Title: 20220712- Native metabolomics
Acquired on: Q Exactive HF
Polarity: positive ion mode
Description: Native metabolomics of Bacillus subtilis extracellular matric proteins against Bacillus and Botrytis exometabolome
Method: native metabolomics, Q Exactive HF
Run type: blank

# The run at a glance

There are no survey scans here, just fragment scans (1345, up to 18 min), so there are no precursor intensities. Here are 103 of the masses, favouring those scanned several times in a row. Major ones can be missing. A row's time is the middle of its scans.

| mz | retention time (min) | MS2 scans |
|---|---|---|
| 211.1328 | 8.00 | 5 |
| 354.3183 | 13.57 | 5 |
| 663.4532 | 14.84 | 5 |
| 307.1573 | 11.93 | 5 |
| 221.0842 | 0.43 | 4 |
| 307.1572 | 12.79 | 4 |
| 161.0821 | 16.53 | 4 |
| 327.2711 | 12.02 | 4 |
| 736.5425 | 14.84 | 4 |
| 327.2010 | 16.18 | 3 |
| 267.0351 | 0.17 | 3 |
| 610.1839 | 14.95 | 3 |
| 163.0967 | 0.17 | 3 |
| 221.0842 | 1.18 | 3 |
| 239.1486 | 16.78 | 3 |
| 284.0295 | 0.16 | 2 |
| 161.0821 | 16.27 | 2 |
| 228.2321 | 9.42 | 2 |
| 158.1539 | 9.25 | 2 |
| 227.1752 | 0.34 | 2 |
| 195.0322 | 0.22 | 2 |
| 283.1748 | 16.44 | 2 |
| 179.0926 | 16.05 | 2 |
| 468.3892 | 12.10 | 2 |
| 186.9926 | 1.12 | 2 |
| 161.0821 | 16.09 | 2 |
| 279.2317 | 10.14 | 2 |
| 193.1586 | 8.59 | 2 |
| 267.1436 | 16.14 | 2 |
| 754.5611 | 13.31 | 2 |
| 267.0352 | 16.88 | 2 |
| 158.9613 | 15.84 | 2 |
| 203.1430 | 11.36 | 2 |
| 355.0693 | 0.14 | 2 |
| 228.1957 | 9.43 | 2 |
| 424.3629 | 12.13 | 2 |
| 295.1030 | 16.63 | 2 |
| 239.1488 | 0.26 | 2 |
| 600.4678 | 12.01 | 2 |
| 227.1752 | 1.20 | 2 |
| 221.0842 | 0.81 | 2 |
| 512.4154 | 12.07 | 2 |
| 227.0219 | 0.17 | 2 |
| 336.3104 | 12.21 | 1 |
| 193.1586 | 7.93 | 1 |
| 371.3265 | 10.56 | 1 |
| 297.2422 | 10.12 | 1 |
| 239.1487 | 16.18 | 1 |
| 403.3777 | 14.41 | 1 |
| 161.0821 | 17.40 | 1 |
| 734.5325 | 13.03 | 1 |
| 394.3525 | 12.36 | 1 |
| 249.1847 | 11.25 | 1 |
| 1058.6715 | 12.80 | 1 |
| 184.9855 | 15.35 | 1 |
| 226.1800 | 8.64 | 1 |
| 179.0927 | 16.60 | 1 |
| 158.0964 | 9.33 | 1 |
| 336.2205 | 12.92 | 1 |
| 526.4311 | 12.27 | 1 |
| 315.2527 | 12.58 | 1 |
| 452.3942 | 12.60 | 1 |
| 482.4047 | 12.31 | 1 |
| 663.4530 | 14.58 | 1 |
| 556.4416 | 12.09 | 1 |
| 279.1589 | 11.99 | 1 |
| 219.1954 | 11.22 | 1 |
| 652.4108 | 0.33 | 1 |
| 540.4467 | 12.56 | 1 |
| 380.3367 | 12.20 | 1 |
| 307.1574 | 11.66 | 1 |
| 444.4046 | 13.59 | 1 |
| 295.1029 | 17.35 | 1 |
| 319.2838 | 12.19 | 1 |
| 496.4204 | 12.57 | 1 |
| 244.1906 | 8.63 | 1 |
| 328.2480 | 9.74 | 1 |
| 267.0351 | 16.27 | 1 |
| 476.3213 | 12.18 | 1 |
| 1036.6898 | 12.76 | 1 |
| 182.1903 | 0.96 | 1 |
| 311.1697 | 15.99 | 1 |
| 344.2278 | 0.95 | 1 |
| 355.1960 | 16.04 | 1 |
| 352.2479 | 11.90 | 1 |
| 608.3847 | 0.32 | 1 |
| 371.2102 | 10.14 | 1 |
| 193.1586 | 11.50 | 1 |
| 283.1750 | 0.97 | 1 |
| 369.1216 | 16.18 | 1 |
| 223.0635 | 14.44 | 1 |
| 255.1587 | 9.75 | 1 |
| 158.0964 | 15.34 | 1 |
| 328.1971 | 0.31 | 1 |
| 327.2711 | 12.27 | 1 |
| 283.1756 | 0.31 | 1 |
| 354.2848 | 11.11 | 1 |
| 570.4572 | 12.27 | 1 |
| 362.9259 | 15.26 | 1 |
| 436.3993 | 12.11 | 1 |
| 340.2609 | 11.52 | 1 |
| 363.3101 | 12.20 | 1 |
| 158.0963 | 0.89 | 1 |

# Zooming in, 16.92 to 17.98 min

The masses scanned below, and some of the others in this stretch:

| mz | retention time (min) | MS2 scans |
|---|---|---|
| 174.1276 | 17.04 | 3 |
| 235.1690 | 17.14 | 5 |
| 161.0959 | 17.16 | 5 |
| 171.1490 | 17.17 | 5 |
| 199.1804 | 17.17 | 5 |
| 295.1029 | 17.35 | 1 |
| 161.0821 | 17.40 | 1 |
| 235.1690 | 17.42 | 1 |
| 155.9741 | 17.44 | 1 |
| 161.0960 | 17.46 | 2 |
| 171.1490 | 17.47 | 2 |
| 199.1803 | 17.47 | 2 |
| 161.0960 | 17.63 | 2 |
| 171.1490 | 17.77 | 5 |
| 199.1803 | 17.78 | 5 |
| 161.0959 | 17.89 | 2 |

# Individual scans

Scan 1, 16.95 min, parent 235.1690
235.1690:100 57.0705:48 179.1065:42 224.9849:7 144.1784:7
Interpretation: Peaks explained: 179.1065 C11H15O2+, 57.0705 C4H9+. Likely formula C15H22O2 ([M+H]+, ion C15H23O2+). Estimated probability 0.93.
Possible structures for C15H22O2 [M+H]+ (probability):
  3,5-Ditert-butyl-4-hydroxybenzaldehyde, CC(C)(C)c1cc(C=O)cc(C(C)(C)C)c1O: 44%
  3,5-Di-tert-butylsalicylaldehyde, CC(C)(C)c1cc(C=O)c(O)c(C(C)(C)C)c1: 7%
  none of these: 49%

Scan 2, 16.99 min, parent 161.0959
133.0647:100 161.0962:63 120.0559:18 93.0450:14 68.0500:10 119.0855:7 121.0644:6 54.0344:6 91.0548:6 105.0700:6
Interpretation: Peaks explained: 133.0647 C9H9O+, 121.0644 C8H9O+, 119.0855 C9H11+, 91.0548 C7H7+. Composition C11H13O+; not identified further. Estimated probability 1.00.
Possible structures for C11H14O2 [M+H-H2O]+ (probability):
  3-(4-ethylphenyl)propanoic Acid, CCc1ccc(CCC(=O)O)cc1: 6%
  Ethyl 3-phenylpropionate, CCOC(=O)CCc1ccccc1: 6%
  none of these: 88%

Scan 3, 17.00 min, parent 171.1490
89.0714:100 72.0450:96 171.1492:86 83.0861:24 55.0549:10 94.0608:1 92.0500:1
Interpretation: Fragments: 89.0714 C3H9N2O+, 83.0861 C6H11+, 72.0450 C3H6NO+, 55.0549 C4H7+. Likely formula C9H18N2O ([M+H]+, ion C9H19N2O+). Estimated probability 0.91.
Possible structures for C9H18N2O [M+H]+ (probability):
  3-Cyclohexyl-1,1-dimethylurea, CN(C)C(=O)NC1CCCCC1: 28%
  none of these: 72%

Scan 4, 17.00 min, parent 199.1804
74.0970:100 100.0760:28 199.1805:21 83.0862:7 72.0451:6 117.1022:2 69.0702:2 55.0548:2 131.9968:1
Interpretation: Assigned product ions: 100.0760 C5H10NO+, 83.0862 C6H11+, 74.0970 C4H12N+, 72.0451 C3H6NO+. Likely formula C11H22N2O ([M+H]+, ion C11H23N2O+). Estimated probability 0.96. Likely class: Organic carbonic acids and derivatives.
Possible structures for C11H22N2O [M+H]+ (probability):
  3-cyclohexyl-1,1-diethylurea, CCN(CC)C(=O)NC1CCCCC1: 20%
  none of these: 80%

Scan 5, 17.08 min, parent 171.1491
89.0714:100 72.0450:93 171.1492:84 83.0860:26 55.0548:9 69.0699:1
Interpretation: Fragment formulas: 89.0714 C3H9N2O+, 83.0860 C6H11+, 72.0450 C3H6NO+, 55.0548 C4H7+. Likely formula C9H18N2O ([M+H]+, ion C9H19N2O+). Estimated probability 0.91.
Possible structures for C9H18N2O [M+H]+ (probability):
  3-Cyclohexyl-1,1-dimethylurea, CN(C)C(=O)NC1CCCCC1: 28%
  none of these: 72%

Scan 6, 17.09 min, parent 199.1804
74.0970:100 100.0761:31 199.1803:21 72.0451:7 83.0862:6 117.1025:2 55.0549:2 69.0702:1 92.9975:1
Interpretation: Assigned product ions: 100.0761 C5H10NO+, 74.0970 C4H12N+, 72.0451 C3H6NO+. Likely formula C11H22N2O ([M+H]+, ion C11H23N2O+). Estimated probability 0.96. Likely class: Organic carbonic acids and derivatives.
Possible structures for C11H22N2O [M+H]+ (probability):
  3-cyclohexyl-1,1-diethylurea, CCN(CC)C(=O)NC1CCCCC1: 20%
  none of these: 80%

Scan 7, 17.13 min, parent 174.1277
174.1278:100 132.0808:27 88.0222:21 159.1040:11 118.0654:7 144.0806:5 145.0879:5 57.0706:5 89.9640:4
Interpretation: Mass differences fit C3H6 to 132.0808, C4H8 to 118.0654. Assigned ions: 144.0806 C10H10N+, 132.0808 C9H10N+, 118.0654 C8H8N+, 57.0706 C4H9+. [M+H]+ of C12H15N; best candidate, uncertain: 2,2,4-Trimethyl-1,2-dihydroquinoline, CC1=CC(C)(C)Nc2ccccc21. Estimated probability 0.56.
Possible structures for C12H15N [M+H]+ (probability):
  2,2,4-Trimethyl-1,2-dihydroquinoline, CC1=CC(C)(C)Nc2ccccc21: 56%
  none of these: 44%

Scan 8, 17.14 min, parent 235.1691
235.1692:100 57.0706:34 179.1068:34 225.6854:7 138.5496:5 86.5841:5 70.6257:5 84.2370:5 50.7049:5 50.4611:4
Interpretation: Mass differences fit C4H8 to 179.1068. Peaks explained: 179.1068 C11H15O2+, 57.0706 C4H9+. Tentatively 3,5-Ditert-butyl-4-hydroxybenzaldehyde, CC(C)(C)c1cc(C=O)cc(C(C)(C)C)c1O or a related isomer (C15H22O2, [M+H]+). Estimated probability 0.59.
Possible structures for C15H22O2 [M+H]+ (probability):
  3,5-Ditert-butyl-4-hydroxybenzaldehyde, CC(C)(C)c1cc(C=O)cc(C(C)(C)C)c1O: 44%
  3,5-Di-tert-butylsalicylaldehyde, CC(C)(C)c1cc(C=O)c(O)c(C(C)(C)C)c1: 6%
  none of these: 50%

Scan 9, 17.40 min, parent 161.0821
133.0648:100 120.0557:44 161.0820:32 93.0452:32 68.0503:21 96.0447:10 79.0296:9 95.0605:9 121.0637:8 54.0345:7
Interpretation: Composition C8H9N4+; not identified further.

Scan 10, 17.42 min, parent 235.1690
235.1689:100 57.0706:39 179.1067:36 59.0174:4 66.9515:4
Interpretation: Fragment formulas: 179.1067 C11H15O2+, 57.0706 C4H9+. Likely formula C15H22O2 ([M+H]+, ion C15H23O2+). Estimated probability 0.90.
Possible structures for C15H22O2 [M+H]+ (probability):
  3,5-Ditert-butyl-4-hydroxybenzaldehyde, CC(C)(C)c1cc(C=O)cc(C(C)(C)C)c1O: 44%
  3,5-Di-tert-butylsalicylaldehyde, CC(C)(C)c1cc(C=O)c(O)c(C(C)(C)C)c1: 7%
  none of these: 49%

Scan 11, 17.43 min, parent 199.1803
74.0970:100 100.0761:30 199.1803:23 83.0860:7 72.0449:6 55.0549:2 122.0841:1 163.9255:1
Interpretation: Assigned product ions: 100.0761 C5H10NO+, 83.0860 C6H11+, 74.0970 C4H12N+, 72.0449 C3H6NO+. Likely formula C11H22N2O ([M+H]+, ion C11H23N2O+). Estimated probability 0.96. Likely class: Organic carbonic acids and derivatives.
Possible structures for C11H22N2O [M+H]+ (probability):
  3-cyclohexyl-1,1-diethylurea, CCN(CC)C(=O)NC1CCCCC1: 20%
  none of these: 80%

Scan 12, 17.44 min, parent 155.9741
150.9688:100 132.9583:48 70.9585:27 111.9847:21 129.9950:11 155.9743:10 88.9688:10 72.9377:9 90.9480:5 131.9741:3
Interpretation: Reads as inorganic or metal-containing ion. Estimated probability 0.80.

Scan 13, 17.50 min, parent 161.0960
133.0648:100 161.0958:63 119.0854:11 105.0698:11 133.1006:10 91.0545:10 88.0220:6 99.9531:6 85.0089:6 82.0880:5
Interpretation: Fragments: 133.1006 C10H13+, 133.0648 C9H9O+, 119.0854 C9H11+, 105.0698 C8H9+. Composition C11H13O+; not identified further. Estimated probability 1.00.
Possible structures for C11H14O2 [M+H-H2O]+ (probability):
  3-(4-ethylphenyl)propanoic Acid, CCc1ccc(CCC(=O)O)cc1: 6%
  Ethyl 3-phenylpropionate, CCOC(=O)CCc1ccccc1: 6%
  none of these: 88%

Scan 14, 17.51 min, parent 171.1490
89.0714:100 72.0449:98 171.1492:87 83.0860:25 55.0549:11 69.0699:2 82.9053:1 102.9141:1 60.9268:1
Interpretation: Assigned product ions: 89.0714 C3H9N2O+, 83.0860 C6H11+, 72.0449 C3H6NO+, 55.0549 C4H7+. Likely formula C9H18N2O ([M+H]+, ion C9H19N2O+). Estimated probability 0.90.
Possible structures for C9H18N2O [M+H]+ (probability):
  3-Cyclohexyl-1,1-dimethylurea, CN(C)C(=O)NC1CCCCC1: 28%
  none of these: 72%

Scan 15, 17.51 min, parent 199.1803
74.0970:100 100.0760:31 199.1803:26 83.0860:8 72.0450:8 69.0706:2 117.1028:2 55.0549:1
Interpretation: Peaks explained: 100.0760 C5H10NO+, 74.0970 C4H12N+. Likely formula C11H22N2O ([M+H]+, ion C11H23N2O+). Estimated probability 0.96. Likely class: Organic carbonic acids and derivatives.
Possible structures for C11H22N2O [M+H]+ (probability):
  3-cyclohexyl-1,1-diethylurea, CCN(CC)C(=O)NC1CCCCC1: 20%
  none of these: 80%

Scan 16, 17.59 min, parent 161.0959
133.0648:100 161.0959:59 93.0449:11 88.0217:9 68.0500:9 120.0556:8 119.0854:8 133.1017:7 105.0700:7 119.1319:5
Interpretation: Fragment formulas: 133.1017 C10H13+, 133.0648 C9H9O+, 119.0854 C9H11+, 105.0700 C8H9+. Composition C11H13O+; not identified further. Estimated probability 1.00.
Possible structures for C11H14O2 [M+H-H2O]+ (probability):
  3-(4-ethylphenyl)propanoic Acid, CCc1ccc(CCC(=O)O)cc1: 6%
  Ethyl 3-phenylpropionate, CCOC(=O)CCc1ccccc1: 6%
  none of these: 88%

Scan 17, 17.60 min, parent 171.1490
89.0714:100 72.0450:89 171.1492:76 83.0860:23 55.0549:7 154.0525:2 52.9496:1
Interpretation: Assigned product ions: 89.0714 C3H9N2O+, 72.0450 C3H6NO+. Likely formula C9H18N2O ([M+H]+, ion C9H19N2O+). Estimated probability 0.91.
Possible structures for C9H18N2O [M+H]+ (probability):
  3-Cyclohexyl-1,1-dimethylurea, CN(C)C(=O)NC1CCCCC1: 28%
  none of these: 72%

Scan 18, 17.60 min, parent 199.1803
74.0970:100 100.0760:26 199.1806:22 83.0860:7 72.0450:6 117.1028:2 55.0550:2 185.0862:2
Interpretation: Peaks explained: 100.0760 C5H10NO+, 83.0860 C6H11+, 74.0970 C4H12N+, 72.0450 C3H6NO+. Likely formula C11H22N2O ([M+H]+, ion C11H23N2O+). Estimated probability 0.96. Likely class: Organic carbonic acids and derivatives.
Possible structures for C11H22N2O [M+H]+ (probability):
  3-cyclohexyl-1,1-diethylurea, CCN(CC)C(=O)NC1CCCCC1: 20%
  none of these: 80%

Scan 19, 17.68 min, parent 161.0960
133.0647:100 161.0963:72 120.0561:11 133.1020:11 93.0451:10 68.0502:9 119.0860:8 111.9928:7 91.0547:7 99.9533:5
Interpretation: Assigned product ions: 133.1020 C10H13+, 133.0647 C9H9O+, 119.0860 C9H11+, 91.0547 C7H7+. Composition C11H13O+; not identified further. Estimated probability 1.00.
Possible structures for C11H14O2 [M+H-H2O]+ (probability):
  3-(4-ethylphenyl)propanoic Acid, CCc1ccc(CCC(=O)O)cc1: 6%
  Ethyl 3-phenylpropionate, CCOC(=O)CCc1ccccc1: 6%
  none of these: 88%

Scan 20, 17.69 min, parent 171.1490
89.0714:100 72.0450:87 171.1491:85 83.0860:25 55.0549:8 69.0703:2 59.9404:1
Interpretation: Peaks explained: 89.0714 C3H9N2O+, 83.0860 C6H11+, 72.0450 C3H6NO+. Likely formula C9H18N2O ([M+H]+, ion C9H19N2O+). Estimated probability 0.91.
Possible structures for C9H18N2O [M+H]+ (probability):
  3-Cyclohexyl-1,1-dimethylurea, CN(C)C(=O)NC1CCCCC1: 28%
  none of these: 72%

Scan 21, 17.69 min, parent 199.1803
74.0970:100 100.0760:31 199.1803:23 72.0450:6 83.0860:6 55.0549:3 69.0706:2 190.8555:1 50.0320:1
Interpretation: Assigned product ions: 100.0760 C5H10NO+, 83.0860 C6H11+, 74.0970 C4H12N+, 72.0450 C3H6NO+. Likely formula C11H22N2O ([M+H]+, ion C11H23N2O+). Estimated probability 0.96. Likely class: Organic carbonic acids and derivatives.
Possible structures for C11H22N2O [M+H]+ (probability):
  3-cyclohexyl-1,1-diethylurea, CCN(CC)C(=O)NC1CCCCC1: 20%
  none of these: 80%

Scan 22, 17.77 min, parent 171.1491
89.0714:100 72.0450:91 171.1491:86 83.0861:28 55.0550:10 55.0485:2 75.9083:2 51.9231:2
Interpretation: Assigned ions: 89.0714 C3H9N2O+, 72.0450 C3H6NO+. Likely formula C9H18N2O ([M+H]+, ion C9H19N2O+). Estimated probability 0.90.
Possible structures for C9H18N2O [M+H]+ (probability):
  3-Cyclohexyl-1,1-dimethylurea, CN(C)C(=O)NC1CCCCC1: 28%
  none of these: 72%

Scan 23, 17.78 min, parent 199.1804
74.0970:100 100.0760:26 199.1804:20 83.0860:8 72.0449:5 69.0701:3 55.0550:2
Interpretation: Assigned ions: 100.0760 C5H10NO+, 74.0970 C4H12N+. Likely formula C11H22N2O ([M+H]+, ion C11H23N2O+). Estimated probability 0.96. Likely class: Organic carbonic acids and derivatives.
Possible structures for C11H22N2O [M+H]+ (probability):
  3-cyclohexyl-1,1-diethylurea, CCN(CC)C(=O)NC1CCCCC1: 20%
  none of these: 80%

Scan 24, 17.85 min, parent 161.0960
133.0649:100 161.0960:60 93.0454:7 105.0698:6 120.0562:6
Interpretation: Fragment formulas: 133.0649 C9H9O+, 105.0698 C8H9+. Composition C11H13O+; not identified further. Estimated probability 1.00.
Possible structures for C11H14O2 [M+H-H2O]+ (probability):
  Ethyl 3-phenylpropionate, CCOC(=O)CCc1ccccc1: 6%
  3-(4-ethoxyphenyl)prop-2-en-1-ol, CCOc1ccc(C=CCO)cc1: 5%
  none of these: 89%

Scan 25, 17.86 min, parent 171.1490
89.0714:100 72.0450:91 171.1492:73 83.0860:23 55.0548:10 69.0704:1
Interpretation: Fragments: 89.0714 C3H9N2O+, 83.0860 C6H11+, 72.0450 C3H6NO+, 55.0548 C4H7+. Likely formula C9H18N2O ([M+H]+, ion C9H19N2O+). Estimated probability 0.91.
Possible structures for C9H18N2O [M+H]+ (probability):
  3-Cyclohexyl-1,1-dimethylurea, CN(C)C(=O)NC1CCCCC1: 28%
  none of these: 72%

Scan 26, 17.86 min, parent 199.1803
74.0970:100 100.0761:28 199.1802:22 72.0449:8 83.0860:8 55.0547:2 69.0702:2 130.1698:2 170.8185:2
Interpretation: Assigned ions: 100.0761 C5H10NO+, 83.0860 C6H11+, 74.0970 C4H12N+, 72.0449 C3H6NO+. Likely formula C11H22N2O ([M+H]+, ion C11H23N2O+). Estimated probability 0.96. Likely class: Organic carbonic acids and derivatives.
Possible structures for C11H22N2O [M+H]+ (probability):
  3-cyclohexyl-1,1-diethylurea, CCN(CC)C(=O)NC1CCCCC1: 20%
  none of these: 80%

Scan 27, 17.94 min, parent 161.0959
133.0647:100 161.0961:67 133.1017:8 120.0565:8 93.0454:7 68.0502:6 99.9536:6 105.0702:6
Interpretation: Assigned ions: 133.1017 C10H13+, 133.0647 C9H9O+, 105.0702 C8H9+. Composition C11H13O+; not identified further. Estimated probability 1.00.
Possible structures for C11H14O2 [M+H-H2O]+ (probability):
  3-(4-ethylphenyl)propanoic Acid, CCc1ccc(CCC(=O)O)cc1: 6%
  Ethyl 3-phenylpropionate, CCOC(=O)CCc1ccccc1: 6%
  none of these: 88%

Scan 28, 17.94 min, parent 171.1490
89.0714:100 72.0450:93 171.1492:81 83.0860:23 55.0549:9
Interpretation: Peaks explained: 89.0714 C3H9N2O+, 83.0860 C6H11+, 72.0450 C3H6NO+. Likely formula C9H18N2O ([M+H]+, ion C9H19N2O+). Estimated probability 0.91.
Possible structures for C9H18N2O [M+H]+ (probability):
  3-Cyclohexyl-1,1-dimethylurea, CN(C)C(=O)NC1CCCCC1: 28%
  none of these: 72%

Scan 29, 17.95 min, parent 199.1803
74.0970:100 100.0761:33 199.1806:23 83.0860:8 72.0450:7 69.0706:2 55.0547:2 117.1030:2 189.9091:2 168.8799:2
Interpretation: Assigned product ions: 100.0761 C5H10NO+, 83.0860 C6H11+, 74.0970 C4H12N+, 72.0450 C3H6NO+. Likely formula C11H22N2O ([M+H]+, ion C11H23N2O+). Estimated probability 0.96. Likely class: Organic carbonic acids and derivatives.
Possible structures for C11H22N2O [M+H]+ (probability):
  3-cyclohexyl-1,1-diethylurea, CCN(CC)C(=O)NC1CCCCC1: 20%
  none of these: 80%

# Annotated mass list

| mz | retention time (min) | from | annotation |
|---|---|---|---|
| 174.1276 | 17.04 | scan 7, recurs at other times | tentatively 2,2,4-Trimethyl-1,2-dihydroquinoline, C12H15N [M+H]+, usually a lab contaminant (perhaps background, or a peak's tail) |
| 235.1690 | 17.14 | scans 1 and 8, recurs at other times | tentatively 3,5-Ditert-butyl-4-hydroxybenzaldehyde or an isomer, C15H22O2 [M+H]+, usually a lab contaminant (perhaps background, or a peak's tail) |
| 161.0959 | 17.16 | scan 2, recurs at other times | C11H13O+ (perhaps background, or a peak's tail) |
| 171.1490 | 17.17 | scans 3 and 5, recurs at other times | probably C9H18N2O [M+H]+ (perhaps background, or a peak's tail) |
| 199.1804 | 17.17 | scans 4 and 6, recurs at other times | probably C11H22N2O [M+H]+ (perhaps background, or a peak's tail) |
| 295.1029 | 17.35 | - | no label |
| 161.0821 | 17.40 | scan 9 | probably C8H9N4+ |
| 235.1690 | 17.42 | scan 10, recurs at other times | probably C15H22O2 [M+H]+ (perhaps background, or a peak's tail) |
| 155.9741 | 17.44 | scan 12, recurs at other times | probably an inorganic or metal-containing ion (perhaps background, or a peak's tail) |
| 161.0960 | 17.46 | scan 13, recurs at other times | C11H13O+ (perhaps background, or a peak's tail) |
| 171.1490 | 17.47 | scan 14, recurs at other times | probably C9H18N2O [M+H]+ (perhaps background, or a peak's tail) |
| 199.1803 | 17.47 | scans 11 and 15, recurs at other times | probably C11H22N2O [M+H]+ (perhaps background, or a peak's tail) |
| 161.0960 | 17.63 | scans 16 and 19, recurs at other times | C11H13O+ (perhaps background, or a peak's tail) |
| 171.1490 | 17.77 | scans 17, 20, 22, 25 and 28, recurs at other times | probably C9H18N2O [M+H]+ (perhaps background, or a peak's tail) |
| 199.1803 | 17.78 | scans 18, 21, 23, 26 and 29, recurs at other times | probably C11H22N2O [M+H]+ (perhaps background, or a peak's tail) |
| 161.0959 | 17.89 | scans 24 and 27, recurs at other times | C11H13O+ (perhaps background, or a peak's tail) |